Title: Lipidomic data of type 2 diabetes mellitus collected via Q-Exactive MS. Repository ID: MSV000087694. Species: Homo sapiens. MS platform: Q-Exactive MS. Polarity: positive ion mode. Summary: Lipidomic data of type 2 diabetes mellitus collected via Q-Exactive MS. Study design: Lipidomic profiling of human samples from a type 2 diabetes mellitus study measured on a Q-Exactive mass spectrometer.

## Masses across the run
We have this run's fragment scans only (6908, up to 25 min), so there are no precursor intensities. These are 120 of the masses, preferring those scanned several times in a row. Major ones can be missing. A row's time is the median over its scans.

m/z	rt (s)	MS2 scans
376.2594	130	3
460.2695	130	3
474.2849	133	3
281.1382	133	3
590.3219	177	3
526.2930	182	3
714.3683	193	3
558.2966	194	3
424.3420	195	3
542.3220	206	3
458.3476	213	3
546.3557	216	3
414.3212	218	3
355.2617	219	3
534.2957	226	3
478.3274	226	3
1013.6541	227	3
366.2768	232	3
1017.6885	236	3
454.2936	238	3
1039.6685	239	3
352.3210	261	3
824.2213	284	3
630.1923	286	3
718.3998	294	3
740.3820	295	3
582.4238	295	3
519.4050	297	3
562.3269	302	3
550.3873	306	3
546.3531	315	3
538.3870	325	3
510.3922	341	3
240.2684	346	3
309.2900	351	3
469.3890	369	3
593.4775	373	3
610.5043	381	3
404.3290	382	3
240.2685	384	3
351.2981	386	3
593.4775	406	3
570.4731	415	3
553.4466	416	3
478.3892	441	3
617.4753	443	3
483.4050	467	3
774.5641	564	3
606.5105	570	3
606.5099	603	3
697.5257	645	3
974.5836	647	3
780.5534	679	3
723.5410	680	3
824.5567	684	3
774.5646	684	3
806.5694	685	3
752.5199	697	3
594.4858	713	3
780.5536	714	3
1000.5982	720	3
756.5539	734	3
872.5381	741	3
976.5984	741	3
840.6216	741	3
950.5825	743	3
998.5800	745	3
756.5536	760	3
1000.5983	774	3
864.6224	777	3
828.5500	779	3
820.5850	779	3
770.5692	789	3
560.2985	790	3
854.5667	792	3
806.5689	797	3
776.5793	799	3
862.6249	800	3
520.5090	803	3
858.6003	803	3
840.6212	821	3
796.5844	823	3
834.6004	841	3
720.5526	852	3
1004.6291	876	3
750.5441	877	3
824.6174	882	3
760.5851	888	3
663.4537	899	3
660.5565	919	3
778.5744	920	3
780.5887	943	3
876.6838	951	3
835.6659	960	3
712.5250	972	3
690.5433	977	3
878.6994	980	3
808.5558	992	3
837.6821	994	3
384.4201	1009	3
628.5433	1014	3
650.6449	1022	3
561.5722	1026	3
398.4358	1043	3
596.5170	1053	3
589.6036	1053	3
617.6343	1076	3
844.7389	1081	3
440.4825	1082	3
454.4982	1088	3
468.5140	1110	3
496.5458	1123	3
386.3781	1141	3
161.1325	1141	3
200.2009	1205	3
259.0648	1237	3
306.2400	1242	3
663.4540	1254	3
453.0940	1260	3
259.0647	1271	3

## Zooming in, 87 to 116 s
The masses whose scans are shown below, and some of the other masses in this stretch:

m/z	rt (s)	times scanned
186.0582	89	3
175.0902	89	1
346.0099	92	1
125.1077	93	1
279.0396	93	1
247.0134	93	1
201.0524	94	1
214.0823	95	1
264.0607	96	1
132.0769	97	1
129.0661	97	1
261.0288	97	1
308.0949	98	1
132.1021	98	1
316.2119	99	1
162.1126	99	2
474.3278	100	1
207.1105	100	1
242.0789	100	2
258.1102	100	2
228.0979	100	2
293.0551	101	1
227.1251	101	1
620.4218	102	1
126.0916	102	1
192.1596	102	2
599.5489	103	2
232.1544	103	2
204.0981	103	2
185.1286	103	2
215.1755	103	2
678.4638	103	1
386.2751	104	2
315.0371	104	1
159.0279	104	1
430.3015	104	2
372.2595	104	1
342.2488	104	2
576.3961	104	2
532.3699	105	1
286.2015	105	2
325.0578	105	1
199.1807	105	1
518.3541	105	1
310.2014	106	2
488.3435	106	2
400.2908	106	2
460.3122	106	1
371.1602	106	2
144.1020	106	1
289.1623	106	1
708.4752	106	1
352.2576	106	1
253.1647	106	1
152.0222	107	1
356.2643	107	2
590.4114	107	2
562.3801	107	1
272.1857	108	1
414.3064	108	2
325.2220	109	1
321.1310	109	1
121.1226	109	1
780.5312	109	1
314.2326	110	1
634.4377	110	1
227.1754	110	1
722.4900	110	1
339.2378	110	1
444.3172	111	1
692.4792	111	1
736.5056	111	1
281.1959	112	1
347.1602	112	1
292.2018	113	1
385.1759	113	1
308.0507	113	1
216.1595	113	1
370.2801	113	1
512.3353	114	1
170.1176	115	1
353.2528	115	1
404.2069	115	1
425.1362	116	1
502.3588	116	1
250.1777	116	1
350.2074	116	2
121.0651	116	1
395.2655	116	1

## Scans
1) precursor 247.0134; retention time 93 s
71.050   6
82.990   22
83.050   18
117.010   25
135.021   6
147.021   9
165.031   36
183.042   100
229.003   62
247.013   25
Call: Likely formula C5H12O7P2 ([M+H]+, ion C5H13O7P2+).
Peak assignments:
- m/z 247.013 C5H13O7P2+ (precursor)
- m/z 229.003 C5H11O6P2+ (loss of H2O)
- m/z 165.031 C5H10O4P+ (loss of H3O3P)
- m/z 147.021 C5H8O3P+
- m/z 135.021 C4H8O3P+
- m/z 83.050 C5H7O+
- m/z 82.990 H4O3P+
- m/z 71.050 C4H7O+

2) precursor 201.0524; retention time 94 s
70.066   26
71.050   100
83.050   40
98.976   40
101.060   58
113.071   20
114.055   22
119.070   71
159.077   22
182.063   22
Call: By mass alone: 119.070 C5H11O3+, 114.055 C5H8NO2+, 113.071 C5H9N2O+, 101.060 C5H9O2+, 83.050 C5H7O+, 71.050 C4H7O+.

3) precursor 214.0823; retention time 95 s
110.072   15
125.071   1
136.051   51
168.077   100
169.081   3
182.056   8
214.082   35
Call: [M+H]+ of C8H11N3O4, probably 3-(1H-imidazol-5-yl)-2-(methoxycarbonylamino)propanoic acid, COC(=O)NC(Cc1cnc[nH]1)C(=O)O. Class: Carboxylic acids and derivatives.
Peak assignments:
- m/z 214.082 C8H12N3O4+ (precursor)
- m/z 182.056 C7H8N3O3+ (loss of CH4O)
- m/z 168.077 C7H10N3O2+ (loss of CH2O2)
- m/z 136.051 C6H6N3O+ (loss of C2H6O3)
- m/z 110.072 C5H8N3+ histidine immonium
Possible structures for C8H11N3O4 [M+H]+ (probability):
- 3-(1H-imidazol-5-yl)-2-(methoxycarbonylamino)propanoic acid, COC(=O)NC(Cc1cnc[nH]1)C(=O)O, p=0.75
- something else, p=0.25

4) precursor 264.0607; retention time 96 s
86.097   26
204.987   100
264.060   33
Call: Tentative composition C7H16NNaO6P+. This ion alone may not settle the call.
Peak assignments:
- m/z 264.060 C7H16NNaO6P+ (precursor)
- m/z 204.987 C4H7NaO6P+ (loss of C3H9N)
- m/z 86.097 C5H12N+

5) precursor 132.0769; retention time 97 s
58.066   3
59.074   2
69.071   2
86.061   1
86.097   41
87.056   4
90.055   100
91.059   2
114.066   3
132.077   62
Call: [M+H]+ of C4H9N3O2, probably Creatine, CN(CC(=O)O)C(=N)N. Class: Carboxylic acids and derivatives.
Peak assignments:
- m/z 132.077 C4H10N3O2+ (precursor)
- m/z 90.055 C3H8NO2+ (loss of CH2N2)
- m/z 87.056 C3H7N2O+ (loss of CH3NO)
Possible structures for C4H9N3O2 [M+H]+ (probability):
- Creatine, CN(CC(=O)O)C(=N)N, p=0.89
- something else, p=0.11

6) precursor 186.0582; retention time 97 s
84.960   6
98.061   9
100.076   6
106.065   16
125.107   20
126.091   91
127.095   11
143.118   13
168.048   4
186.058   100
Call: Tentative composition C8H12NO2S+. The call may need more than this one scan.
Peak assignments:
- m/z 186.058 C8H12NO2S+ (precursor)
- m/z 168.048 C8H10NOS+ (loss of H2O)
- m/z 126.091 C7H12NO+ (loss of COS)
- m/z 106.065 C7H8N+ (loss of CH4O2S)
- m/z 100.076 C5H10NO+ (loss of C3H2OS)
- m/z 98.061 C5H8NO+ (loss of C3H4OS)

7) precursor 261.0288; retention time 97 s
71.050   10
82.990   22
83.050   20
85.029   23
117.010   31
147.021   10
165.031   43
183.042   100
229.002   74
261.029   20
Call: Reads as calcium adduct ion (CaC8H13O7+).

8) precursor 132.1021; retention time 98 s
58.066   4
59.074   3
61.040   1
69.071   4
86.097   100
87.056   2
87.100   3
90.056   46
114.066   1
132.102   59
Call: [M+H]+ of C6H13NO2; a weak lead is Leucine, CC(C)CC(N)C(=O)O or something close to it. Class: Carboxylic acids and derivatives.
Peak assignments:
- m/z 132.102 C6H14NO2+ (precursor)
- m/z 90.056 C3H8NO2+ (loss of C3H6)
- m/z 86.097 C5H12N+ (loss of CH2O2)
- m/z 58.066 C3H8N+ (loss of C3H6O2)

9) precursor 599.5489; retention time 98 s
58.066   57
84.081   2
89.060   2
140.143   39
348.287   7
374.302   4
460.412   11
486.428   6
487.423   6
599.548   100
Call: Tentative composition C35H67N8+.
Peak assignments:
- m/z 599.548 C35H67N8+ (precursor)
- m/z 487.423 C27H51N8+
- m/z 140.143 C9H18N+
- m/z 58.066 C3H8N+
Possible structures for C35H66N8 [M+H]+ (probability):
- CC(C)(C)CC(C)(C)Nc1nc2nc(n1)N(C1CC(C)(C)NC(C)(C)C1)CCCCCCN2C1CC(C)(C)NC(C)(C)C1, p=0.16
- Cc1nc(NC2CCCCC2)nc(N(CCCCCCN(C)C2CC(C)(C)NC(C)(C)C2)C2CC(C)(C)NC(C)(C)C2)n1, p=0.10
- something else, p=0.74

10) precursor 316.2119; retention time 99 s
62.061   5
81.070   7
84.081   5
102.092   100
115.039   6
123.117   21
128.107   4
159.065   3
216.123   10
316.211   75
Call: Likely formula C16H29NO5 ([M+H]+, ion C16H30NO5+). Class: Fatty Acyls.
Peak assignments:
- m/z 316.211 C16H30NO5+ (precursor)
- m/z 123.117 C9H15+
- m/z 115.039 C5H7O3+
- m/z 102.092 C5H12NO+
- m/z 84.081 C5H10N+
- m/z 81.070 C6H9+
- m/z 62.061 C2H8NO+
Possible structures for C16H29NO5 [M+H]+ (probability):
- COC(=O)CCC(=O)OCCN1C(C)(C)CC(O)CC1(C)C, p=0.11
- CC1(C)CC(OC(=O)CCCC(=O)O)CC(C)(C)N1CCO (in silico), p=0.03
- COC(=O)CCC(=O)OC1CC(C)(C)N(CCO)C(C)(C)C1 (in silico), p=0.03
- something else, p=0.83

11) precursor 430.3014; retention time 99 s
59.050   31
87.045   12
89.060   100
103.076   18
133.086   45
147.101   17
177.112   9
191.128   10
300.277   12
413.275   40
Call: Tentative composition C19H44NO9+.
Peak assignments:
- m/z 413.275 C19H41O9+ (loss of NH3)
- m/z 191.128 C9H19O4+
- m/z 177.112 C8H17O4+
- m/z 147.101 C7H15O3+
- m/z 133.086 C6H13O3+
- m/z 103.076 C5H11O2+
- m/z 89.060 C4H9O2+
- m/z 87.045 C4H7O2+
- m/z 59.050 C3H7O+

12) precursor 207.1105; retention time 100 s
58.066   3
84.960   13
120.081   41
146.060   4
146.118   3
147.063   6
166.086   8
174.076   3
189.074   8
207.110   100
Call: Likely formula C9H16N2O2 ([M+Na]+, ion C9H16N2NaO2+). This ion alone may not settle the call.
Peak assignments:
- m/z 207.110 C9H16N2NaO2+ (precursor)
- m/z 166.086 C9H12NO2+
- m/z 120.081 C8H10N+
- m/z 58.066 C3H8N+

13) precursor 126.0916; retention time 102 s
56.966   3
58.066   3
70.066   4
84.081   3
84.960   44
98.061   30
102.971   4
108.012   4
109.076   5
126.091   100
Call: The ion is C7H12NO+. May be an in-source fragment.

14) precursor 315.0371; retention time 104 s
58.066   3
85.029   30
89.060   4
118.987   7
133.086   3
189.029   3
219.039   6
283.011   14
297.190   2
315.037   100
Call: Likely formula C7H18O8P2 ([M+Na]+, ion C7H18NaO8P2+).
Peak assignments:
- m/z 315.037 C7H18NaO8P2+ (precursor)
- m/z 219.039 C6H13NaO5P+ (loss of CH5O3P)
- m/z 189.029 C5H11NaO4P+
- m/z 133.086 C6H13O3+
- m/z 118.987 CH5NaO3P+
- m/z 89.060 C4H9O2+
- m/z 85.029 C4H5O2+

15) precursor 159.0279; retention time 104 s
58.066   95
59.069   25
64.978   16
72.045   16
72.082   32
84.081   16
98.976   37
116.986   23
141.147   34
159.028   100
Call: Reads as inorganic or metal-containing ion. This scan alone may not settle the call.

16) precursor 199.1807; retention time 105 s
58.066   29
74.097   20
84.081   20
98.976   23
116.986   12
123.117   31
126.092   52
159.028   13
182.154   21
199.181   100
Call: Likely formula C11H22N2O ([M+H]+, ion C11H23N2O+).
Peak assignments:
- m/z 199.181 C11H23N2O+ (precursor)
- m/z 182.154 C11H20NO+ (loss of NH3)
- m/z 126.092 C7H12NO+ (loss of C4H11N)
- m/z 123.117 C9H15+ (loss of C2H8N2O)
- m/z 84.081 C5H10N+
- m/z 74.097 C4H12N+
- m/z 58.066 C3H8N+
Possible structures for C11H22N2O [M+H]+ (probability):
- N-(2,2,6,6-tetramethylpiperidin-4-yl)acetamide, CC(=O)NC1CC(C)(C)NC(C)(C)C1, p=0.41
- something else, p=0.59

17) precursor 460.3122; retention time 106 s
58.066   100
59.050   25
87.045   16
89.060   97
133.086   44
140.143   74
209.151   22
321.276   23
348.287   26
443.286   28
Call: Tentative composition C20H46NO10+. The call may need more than this one scan.
Peak assignments:
- m/z 443.286 C20H43O10+ (loss of NH3)
- m/z 133.086 C6H13O3+
- m/z 89.060 C4H9O2+
- m/z 87.045 C4H7O2+
- m/z 59.050 C3H7O+

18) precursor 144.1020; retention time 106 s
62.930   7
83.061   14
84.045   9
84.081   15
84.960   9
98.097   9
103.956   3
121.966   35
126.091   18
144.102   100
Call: The ion is C7H14NO2+.

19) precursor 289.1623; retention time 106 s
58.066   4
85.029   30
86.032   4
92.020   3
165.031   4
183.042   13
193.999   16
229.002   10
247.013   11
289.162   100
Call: Tentative composition C12H26NaO6+. This ion alone may not settle the call.

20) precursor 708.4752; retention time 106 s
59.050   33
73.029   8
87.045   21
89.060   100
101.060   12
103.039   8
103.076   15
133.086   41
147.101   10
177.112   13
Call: Likely formula C32H66O15 ([M+NH4]+, ion C32H70NO15+). Class: Organooxygen compounds.
Peak assignments:
- m/z 177.112 C8H17O4+
- m/z 147.101 C7H15O3+
- m/z 133.086 C6H13O3+
- m/z 103.076 C5H11O2+
- m/z 103.039 C4H7O3+
- m/z 101.060 C5H9O2+
- m/z 89.060 C4H9O2+
- m/z 87.045 C4H7O2+
- m/z 73.029 C3H5O2+
- m/z 59.050 C3H7O+

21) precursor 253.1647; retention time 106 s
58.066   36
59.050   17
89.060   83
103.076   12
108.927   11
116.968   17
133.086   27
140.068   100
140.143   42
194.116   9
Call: Likely formula C11H24O6 ([M+H]+, ion C11H25O6+).

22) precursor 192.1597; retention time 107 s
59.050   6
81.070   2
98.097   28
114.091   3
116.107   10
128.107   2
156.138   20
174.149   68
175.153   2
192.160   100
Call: Triisopropanolamine, C9H21NO3, [M+H]+, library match (level 2). SMILES CC(O)CN(CC(C)O)CC(C)O Regioisomers cannot be ruled out by MS2.
Peak assignments:
- m/z 192.160 C9H22NO3+ (precursor)
- m/z 174.149 C9H20NO2+ (loss of H2O)
- m/z 156.138 C9H18NO+ (loss of 2 H2O)
- m/z 116.107 C6H14NO+ (loss of C3H8O2)
- m/z 114.091 C6H12NO+
- m/z 98.097 C6H12N+
- m/z 81.070 C6H9+
- m/z 59.050 C3H7O+

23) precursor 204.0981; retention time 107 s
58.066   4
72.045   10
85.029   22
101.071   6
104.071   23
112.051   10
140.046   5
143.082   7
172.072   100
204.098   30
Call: The ion is C7H14N3O4+. Class: Carboxylic acids and derivatives.
Peak assignments:
- m/z 204.098 C7H14N3O4+ (precursor)
- m/z 172.072 C6H10N3O3+ (loss of CH4O)
- m/z 143.082 C6H11N2O2+ (loss of CH3NO2)
- m/z 140.046 C5H6N3O2+
- m/z 112.051 C4H6N3O+ (loss of C3H8O3)
- m/z 104.071 C4H10NO2+
- m/z 101.071 C4H9N2O+
- m/z 85.029 C4H5O2+
- m/z 72.045 C3H6NO+

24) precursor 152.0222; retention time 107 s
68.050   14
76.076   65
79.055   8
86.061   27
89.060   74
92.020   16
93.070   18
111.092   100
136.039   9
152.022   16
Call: By mass alone: 89.060 C4H9O2+. Possible markers: 89.060 (polyethylene glycol unit).

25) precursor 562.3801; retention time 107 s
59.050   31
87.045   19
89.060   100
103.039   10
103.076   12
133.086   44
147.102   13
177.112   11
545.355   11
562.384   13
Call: Likely formula C25H52O12 ([M+NH4]+, ion C25H56NO12+). Class: Organooxygen compounds.
Peak assignments:
- m/z 562.384 C25H56NO12+ (precursor)
- m/z 545.355 C25H53O12+ (loss of NH3)
- m/z 177.112 C8H17O4+
- m/z 147.102 C7H15O3+
- m/z 133.086 C6H13O3+
- m/z 103.076 C5H11O2+
- m/z 103.039 C4H7O3+
- m/z 89.060 C4H9O2+
- m/z 87.045 C4H7O2+
- m/z 59.050 C3H7O+
Possible structures for C25H52O12 [M+NH4]+ (probability):
- CC(C)OCCOCCOCCOCCOCCOCCOCCOCCOCCOCCOCCO, p=0.06
- CCOCCOCCOCCOCCOCCOCCOCCOCCOCCOCCOCCOC, p=0.05
- CC(COCCOCCOCCOCCOCCO)OCC(C)OCC(C)OCCOCCOCCO (in silico), p=0.04
- something else, p=0.85

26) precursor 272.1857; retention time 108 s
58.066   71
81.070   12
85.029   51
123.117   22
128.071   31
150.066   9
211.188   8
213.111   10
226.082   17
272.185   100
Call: Likely formula C14H25NO4 ([M+H]+, ion C14H26NO4+). Class: Fatty Acyls.
Peak assignments:
- m/z 272.185 C14H26NO4+ (precursor)
- m/z 128.071 C6H10NO2+
- m/z 123.117 C9H15+
- m/z 85.029 C4H5O2+
- m/z 81.070 C6H9+
- m/z 58.066 C3H8N+
Possible structures for C14H25NO4 [M+H]+ (probability):
- CC1(C)CC(OC(=O)CCCC(=O)O)CC(C)(C)N1, p=0.44
- COC(=O)CCC(=O)OC1CC(C)(C)NC(C)(C)C1, p=0.16
- CC(CC(=O)OC1CC(C)(C)NC(C)(C)C1)C(=O)O, p=0.06
- something else, p=0.34

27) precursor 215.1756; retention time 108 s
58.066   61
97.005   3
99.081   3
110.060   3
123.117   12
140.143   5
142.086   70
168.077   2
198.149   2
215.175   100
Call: Likely formula C11H22N2O2 ([M+H]+, ion C11H23N2O2+).
Peak assignments:
- m/z 215.175 C11H23N2O2+ (precursor)
- m/z 142.086 C7H12NO2+ (loss of C4H11N)
- m/z 140.143 C9H18N+ (loss of C2H5NO2)
- m/z 123.117 C9H15+ (loss of C2H8N2O2)
- m/z 99.081 C6H11O+
- m/z 58.066 C3H8N+
Possible structures for C11H22N2O2 [M+H]+ (probability):
- methyl N-(2,2,6,6-tetramethylpiperidin-4-yl)carbamate, COC(=O)NC1CC(C)(C)NC(C)(C)C1, p=0.21
- 2-hydroxy-N-(2,2,6,6-tetramethylpiperidin-4-yl)acetamide, CC1(C)CC(NC(=O)CO)CC(C)(C)N1, p=0.10
- 2-[(2,2,6,6-tetramethylpiperidin-4-yl)amino]acetic acid, CC1(C)CC(NCC(=O)O)CC(C)(C)N1, p=0.04
- something else, p=0.65

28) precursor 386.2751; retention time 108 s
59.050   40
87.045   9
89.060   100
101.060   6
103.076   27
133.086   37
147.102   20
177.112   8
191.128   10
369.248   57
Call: Likely formula C17H36O8 ([M+NH4]+, ion C17H40NO8+). Class: Organooxygen compounds.
Peak assignments:
- m/z 369.248 C17H37O8+ (loss of NH3)
- m/z 191.128 C9H19O4+
- m/z 177.112 C8H17O4+
- m/z 147.102 C7H15O3+
- m/z 133.086 C6H13O3+
- m/z 103.076 C5H11O2+
- m/z 101.060 C5H9O2+
- m/z 89.060 C4H9O2+
- m/z 87.045 C4H7O2+
- m/z 59.050 C3H7O+

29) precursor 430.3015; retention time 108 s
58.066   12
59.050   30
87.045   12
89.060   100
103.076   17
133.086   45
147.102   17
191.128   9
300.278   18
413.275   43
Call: Likely formula C19H40O9 ([M+NH4]+, ion C19H44NO9+). Class: Organooxygen compounds.
Peak assignments:
- m/z 413.275 C19H41O9+ (loss of NH3)
- m/z 191.128 C9H19O4+
- m/z 147.102 C7H15O3+
- m/z 133.086 C6H13O3+
- m/z 103.076 C5H11O2+
- m/z 89.060 C4H9O2+
- m/z 87.045 C4H7O2+
- m/z 59.050 C3H7O+

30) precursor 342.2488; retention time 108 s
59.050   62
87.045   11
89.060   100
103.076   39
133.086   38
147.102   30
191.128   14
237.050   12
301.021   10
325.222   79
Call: Likely formula C15H32O7 ([M+NH4]+, ion C15H36NO7+). Class: Organooxygen compounds.
Peak assignments:
- m/z 147.102 C7H15O3+
- m/z 133.086 C6H13O3+
- m/z 103.076 C5H11O2+
- m/z 89.060 C4H9O2+
- m/z 87.045 C4H7O2+
- m/z 59.050 C3H7O+

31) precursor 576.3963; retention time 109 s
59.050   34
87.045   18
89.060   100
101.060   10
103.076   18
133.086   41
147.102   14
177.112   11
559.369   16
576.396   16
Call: Likely formula C26H54O12 ([M+NH4]+, ion C26H58NO12+). Class: Organooxygen compounds.
Peak assignments:
- m/z 576.396 C26H58NO12+ (precursor)
- m/z 177.112 C8H17O4+
- m/z 147.102 C7H15O3+
- m/z 133.086 C6H13O3+
- m/z 103.076 C5H11O2+
- m/z 101.060 C5H9O2+
- m/z 89.060 C4H9O2+
- m/z 87.045 C4H7O2+
- m/z 59.050 C3H7O+
Possible structures for C26H54O12 [M+NH4]+ (probability):
- COCCOCCOCCOCCOCCOCCOCCOCCOCCOCCOCCOC(C)C, p=0.21
- CCCOCCOCCOCCOCCOCCOCCOCCOCCOCCOCCOCCOC, p=0.09
- CCCOCCOCCOCCOCC(COCCOCCOCCOC)OCCOCCOCCOC, p=0.04
- something else, p=0.66

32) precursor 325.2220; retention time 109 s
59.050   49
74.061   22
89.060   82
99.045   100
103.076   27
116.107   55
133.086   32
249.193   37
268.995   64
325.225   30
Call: Elutes with scan 30, and the two masses fit one molecule, C15H32O7, as [M+NH4]+ there and [M+H]+ here. The ion is then C15H33O7+.
Peak assignments:
- m/z 325.225 C15H33O7+ (precursor)
- m/z 133.086 C6H13O3+
- m/z 103.076 C5H11O2+
- m/z 99.045 C5H7O2+
- m/z 89.060 C4H9O2+
- m/z 59.050 C3H7O+

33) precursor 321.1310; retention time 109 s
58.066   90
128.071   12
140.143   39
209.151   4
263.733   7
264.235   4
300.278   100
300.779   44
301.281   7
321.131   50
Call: Tentative composition C12H26KO7+. This ion alone may not settle the call. Some main peaks are unassigned, so the spectrum may be mixed.

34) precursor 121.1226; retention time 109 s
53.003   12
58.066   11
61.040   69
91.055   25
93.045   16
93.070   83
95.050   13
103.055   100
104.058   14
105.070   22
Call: Not annotated.

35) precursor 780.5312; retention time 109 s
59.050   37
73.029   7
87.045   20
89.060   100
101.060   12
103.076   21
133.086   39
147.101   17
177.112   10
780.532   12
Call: Tentative composition C36H78NO16+.
Peak assignments:
- m/z 780.532 C36H78NO16+ (precursor)
- m/z 177.112 C8H17O4+
- m/z 147.101 C7H15O3+
- m/z 133.086 C6H13O3+
- m/z 103.076 C5H11O2+
- m/z 101.060 C5H9O2+
- m/z 89.060 C4H9O2+
- m/z 87.045 C4H7O2+
- m/z 73.029 C3H5O2+
- m/z 59.050 C3H7O+

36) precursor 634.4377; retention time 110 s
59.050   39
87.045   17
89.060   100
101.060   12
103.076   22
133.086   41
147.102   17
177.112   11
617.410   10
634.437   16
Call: Likely formula C29H60O13 ([M+NH4]+, ion C29H64NO13+). Class: Organooxygen compounds.
Peak assignments:
- m/z 634.437 C29H64NO13+ (precursor)
- m/z 177.112 C8H17O4+
- m/z 147.102 C7H15O3+
- m/z 133.086 C6H13O3+
- m/z 103.076 C5H11O2+
- m/z 101.060 C5H9O2+
- m/z 89.060 C4H9O2+
- m/z 87.045 C4H7O2+
- m/z 59.050 C3H7O+
Possible structures for C29H60O13 [M+NH4]+ (probability):
- CCCCOCCOCCOCCOCCOCCOCCOCCOCCOCCOCCOCCOCCOC, p=0.14
- something else, p=0.86

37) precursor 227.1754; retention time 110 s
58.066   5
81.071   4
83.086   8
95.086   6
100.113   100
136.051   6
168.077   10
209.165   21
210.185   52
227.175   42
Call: Likely formula C12H22N2O2 ([M+H]+, ion C12H23N2O2+).
Peak assignments:
- m/z 227.175 C12H23N2O2+ (precursor)
- m/z 209.165 C12H21N2O+ (loss of H2O)
- m/z 100.113 C6H14N+
- m/z 95.086 C7H11+
- m/z 83.086 C6H11+
- m/z 81.071 C6H9+
- m/z 58.066 C3H8N+
Possible structures for C12H22N2O2 [M+H]+ (probability):
- 1,8-diazacyclotetradecane-2,7-dione, O=C1CCCCC(=O)NCCCCCCN1, p=0.16
- something else, p=0.84

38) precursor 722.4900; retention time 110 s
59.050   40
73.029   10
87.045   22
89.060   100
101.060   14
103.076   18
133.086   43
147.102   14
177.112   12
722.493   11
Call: By mass alone: 147.102 C7H15O3+, 133.086 C6H13O3+, 103.076 C5H11O2+, 101.060 C5H9O2+, 89.060 C4H9O2+, 87.045 C4H7O2+, 73.029 C3H5O2+. Possible markers: 133.086 (polyethylene glycol unit), 89.060 (polyethylene glycol unit).

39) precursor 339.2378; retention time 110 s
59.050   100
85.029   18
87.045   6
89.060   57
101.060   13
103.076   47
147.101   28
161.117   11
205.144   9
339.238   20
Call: Likely formula C16H34O7 ([M+H]+, ion C16H35O7+). Class: Organooxygen compounds.
Peak assignments:
- m/z 339.238 C16H35O7+ (precursor)
- m/z 205.144 C10H21O4+
- m/z 161.117 C8H17O3+
- m/z 147.101 C7H15O3+
- m/z 103.076 C5H11O2+
- m/z 101.060 C5H9O2+
- m/z 89.060 C4H9O2+
- m/z 87.045 C4H7O2+
- m/z 85.029 C4H5O2+
- m/z 59.050 C3H7O+

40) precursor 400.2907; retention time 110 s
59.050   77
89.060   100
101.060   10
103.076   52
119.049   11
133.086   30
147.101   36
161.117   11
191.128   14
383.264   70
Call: Likely formula C18H38O8 ([M+NH4]+, ion C18H42NO8+). Class: Organooxygen compounds.
Peak assignments:
- m/z 191.128 C9H19O4+
- m/z 161.117 C8H17O3+
- m/z 147.101 C7H15O3+
- m/z 133.086 C6H13O3+
- m/z 119.049 C8H7O+
- m/z 103.076 C5H11O2+
- m/z 101.060 C5H9O2+
- m/z 89.060 C4H9O2+
- m/z 59.050 C3H7O+

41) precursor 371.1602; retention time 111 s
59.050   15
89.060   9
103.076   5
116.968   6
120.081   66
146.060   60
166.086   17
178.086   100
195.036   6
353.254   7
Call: [M+H]+ of C20H22N2O5; probably COC(=O)NC(Cc1ccccc1)C(=O)NC(Cc1ccccc1)C(=O)O or a near isomer. Class: Carboxylic acids and derivatives.
Peak assignments:
- m/z 178.086 C10H12NO2+
- m/z 166.086 C9H12NO2+
- m/z 146.060 C9H8NO+
- m/z 120.081 C8H10N+
- m/z 103.076 C5H11O2+
- m/z 59.050 C3H7O+

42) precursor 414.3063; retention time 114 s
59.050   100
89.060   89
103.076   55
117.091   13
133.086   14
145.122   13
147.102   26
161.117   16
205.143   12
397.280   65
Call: Likely formula C19H40O8 ([M+NH4]+, ion C19H44NO8+). Class: Organooxygen compounds.
Peak assignments:
- m/z 205.143 C10H21O4+
- m/z 161.117 C8H17O3+
- m/z 147.102 C7H15O3+
- m/z 145.122 C8H17O2+
- m/z 133.086 C6H13O3+
- m/z 117.091 C6H13O2+
- m/z 103.076 C5H11O2+
- m/z 89.060 C4H9O2+
- m/z 59.050 C3H7O+
Possible structures for C19H40O8 [M+NH4]+ (probability):
- CC(CO)OCC(C)OCC(C)OCC(C)OCC(C)OCCOCCO (in silico), p=0.08
- CC(O)COC(C)COC(C)COC(C)COC(C)COCCOCCO (in silico), p=0.03
- something else, p=0.89

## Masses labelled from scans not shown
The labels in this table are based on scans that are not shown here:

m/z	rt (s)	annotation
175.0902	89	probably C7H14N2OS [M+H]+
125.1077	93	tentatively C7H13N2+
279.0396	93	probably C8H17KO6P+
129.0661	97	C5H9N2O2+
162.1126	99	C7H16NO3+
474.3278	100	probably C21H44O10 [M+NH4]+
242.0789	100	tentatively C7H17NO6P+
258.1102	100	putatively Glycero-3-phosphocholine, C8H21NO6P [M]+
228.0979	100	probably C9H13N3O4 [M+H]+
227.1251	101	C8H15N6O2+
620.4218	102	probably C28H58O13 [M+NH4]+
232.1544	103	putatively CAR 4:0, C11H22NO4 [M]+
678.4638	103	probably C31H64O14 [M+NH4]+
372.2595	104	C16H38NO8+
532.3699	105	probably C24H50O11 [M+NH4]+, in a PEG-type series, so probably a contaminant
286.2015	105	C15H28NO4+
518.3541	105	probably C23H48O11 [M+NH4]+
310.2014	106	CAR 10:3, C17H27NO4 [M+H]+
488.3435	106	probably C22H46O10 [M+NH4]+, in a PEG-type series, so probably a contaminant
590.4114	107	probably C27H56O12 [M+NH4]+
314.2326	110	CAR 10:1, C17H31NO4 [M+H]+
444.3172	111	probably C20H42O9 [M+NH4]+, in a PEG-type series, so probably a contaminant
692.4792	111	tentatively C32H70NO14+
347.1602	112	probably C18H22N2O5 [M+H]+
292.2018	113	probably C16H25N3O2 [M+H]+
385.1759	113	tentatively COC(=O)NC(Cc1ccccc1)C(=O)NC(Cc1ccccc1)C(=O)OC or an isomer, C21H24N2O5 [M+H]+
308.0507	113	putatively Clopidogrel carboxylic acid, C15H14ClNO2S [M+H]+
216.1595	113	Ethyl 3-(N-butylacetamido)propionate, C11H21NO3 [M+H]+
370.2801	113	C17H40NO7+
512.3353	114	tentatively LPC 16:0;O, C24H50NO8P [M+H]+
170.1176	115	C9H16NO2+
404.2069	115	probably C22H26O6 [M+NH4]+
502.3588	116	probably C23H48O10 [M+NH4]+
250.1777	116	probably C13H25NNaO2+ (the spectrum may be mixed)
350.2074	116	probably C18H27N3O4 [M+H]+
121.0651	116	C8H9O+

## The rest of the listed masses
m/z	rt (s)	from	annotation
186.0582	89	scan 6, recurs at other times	tentatively C8H12NO2S+ (perhaps background, or a peak's tail)
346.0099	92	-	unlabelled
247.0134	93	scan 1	probably C5H12O7P2 [M+H]+
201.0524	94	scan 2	unlabelled
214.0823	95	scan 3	likely 3-(1H-imidazol-5-yl)-2-(methoxycarbonylamino)propanoic acid, C8H11N3O4 [M+H]+
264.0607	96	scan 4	tentatively C7H16NNaO6P+
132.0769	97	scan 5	likely Creatine, C4H9N3O2 [M+H]+
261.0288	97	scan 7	probably a calcium adduct ion
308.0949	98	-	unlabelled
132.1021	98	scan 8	tentatively Leucine or an isomer, C6H13NO2 [M+H]+
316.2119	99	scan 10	probably C16H29NO5 [M+H]+
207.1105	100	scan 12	probably C9H16N2O2 [M+Na]+
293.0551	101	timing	probably [M+H]+ of the molecule that gives 315.0371 (C7H18O8P2)
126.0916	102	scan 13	probably C7H12NO+
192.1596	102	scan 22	putatively Triisopropanolamine, C9H21NO3 [M+H]+, usually a lab contaminant
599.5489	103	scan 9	tentatively C35H67N8+
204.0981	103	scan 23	C7H14N3O4+
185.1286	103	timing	probably [M+H]+ of the molecule that gives 207.1105 (C9H16N2O2)
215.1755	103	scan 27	probably C11H22N2O2 [M+H]+
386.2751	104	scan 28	probably C17H36O8 [M+NH4]+
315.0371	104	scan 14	probably C7H18O8P2 [M+Na]+
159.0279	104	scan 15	probably an inorganic or metal-containing ion
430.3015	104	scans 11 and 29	probably C19H40O9 [M+NH4]+
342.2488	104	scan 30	probably C15H32O7 [M+NH4]+
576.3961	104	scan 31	probably C26H54O12 [M+NH4]+, in a PEG-type series, so probably a contaminant
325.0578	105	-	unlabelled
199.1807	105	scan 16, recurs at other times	probably C11H22N2O [M+H]+ (perhaps background, or a peak's tail)
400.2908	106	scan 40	probably C18H38O8 [M+NH4]+, in a PEG-type series, so probably a contaminant
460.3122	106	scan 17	tentatively C20H46NO10+
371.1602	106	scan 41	likely COC(=O)NC(Cc1ccccc1)C(=O)NC(Cc1ccccc1)C(=O)O or an isomer, C20H22N2O5 [M+H]+
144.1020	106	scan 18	probably C7H14NO2+
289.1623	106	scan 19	tentatively C12H26NaO6+
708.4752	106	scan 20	probably C32H66O15 [M+NH4]+
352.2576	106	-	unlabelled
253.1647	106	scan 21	probably C11H24O6 [M+H]+
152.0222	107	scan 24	unlabelled
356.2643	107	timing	probably [M+NH4]+ of the molecule that gives 339.2378 (C16H34O7)
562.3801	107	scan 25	probably C25H52O12 [M+NH4]+
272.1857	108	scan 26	probably C14H25NO4 [M+H]+
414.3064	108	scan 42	probably C19H40O8 [M+NH4]+
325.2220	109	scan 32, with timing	probably [M+H]+ of the molecule that gives 342.2488 (C15H32O7)
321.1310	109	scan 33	tentatively C12H26KO7+ (the spectrum may be mixed)
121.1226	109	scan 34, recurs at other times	unlabelled (perhaps background, or a peak's tail)
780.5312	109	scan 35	tentatively C36H78NO16+
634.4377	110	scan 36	probably C29H60O13 [M+NH4]+
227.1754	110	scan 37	probably C12H22N2O2 [M+H]+
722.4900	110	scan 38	unlabelled
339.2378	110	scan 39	probably C16H34O7 [M+H]+
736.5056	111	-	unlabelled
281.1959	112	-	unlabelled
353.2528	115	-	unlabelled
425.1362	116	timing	probably [M+K]+ of the molecule that gives 404.2069 (C22H26O6)
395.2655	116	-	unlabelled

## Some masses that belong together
- At 100 s, 2 masses probably come from one molecule, C9H16N2O2: 207.1105 [M+Na]+ and 185.1286 [M+H]+.
- At 104 s, 2 masses probably come from one molecule, C7H18O8P2: 315.0371 [M+Na]+ and 293.0551 [M+H]+.
- At 104 s, 2 masses probably come from one molecule, C15H32O7: 342.2488 [M+NH4]+ and 325.2220 [M+H]+.
- At 110 s, 2 masses probably come from one molecule, C16H34O7: 339.2378 [M+H]+ and 356.2643 [M+NH4]+.
- At 115 s, 2 masses probably come from one molecule, C22H26O6: 404.2069 [M+NH4]+ and 425.1362 [M+K]+.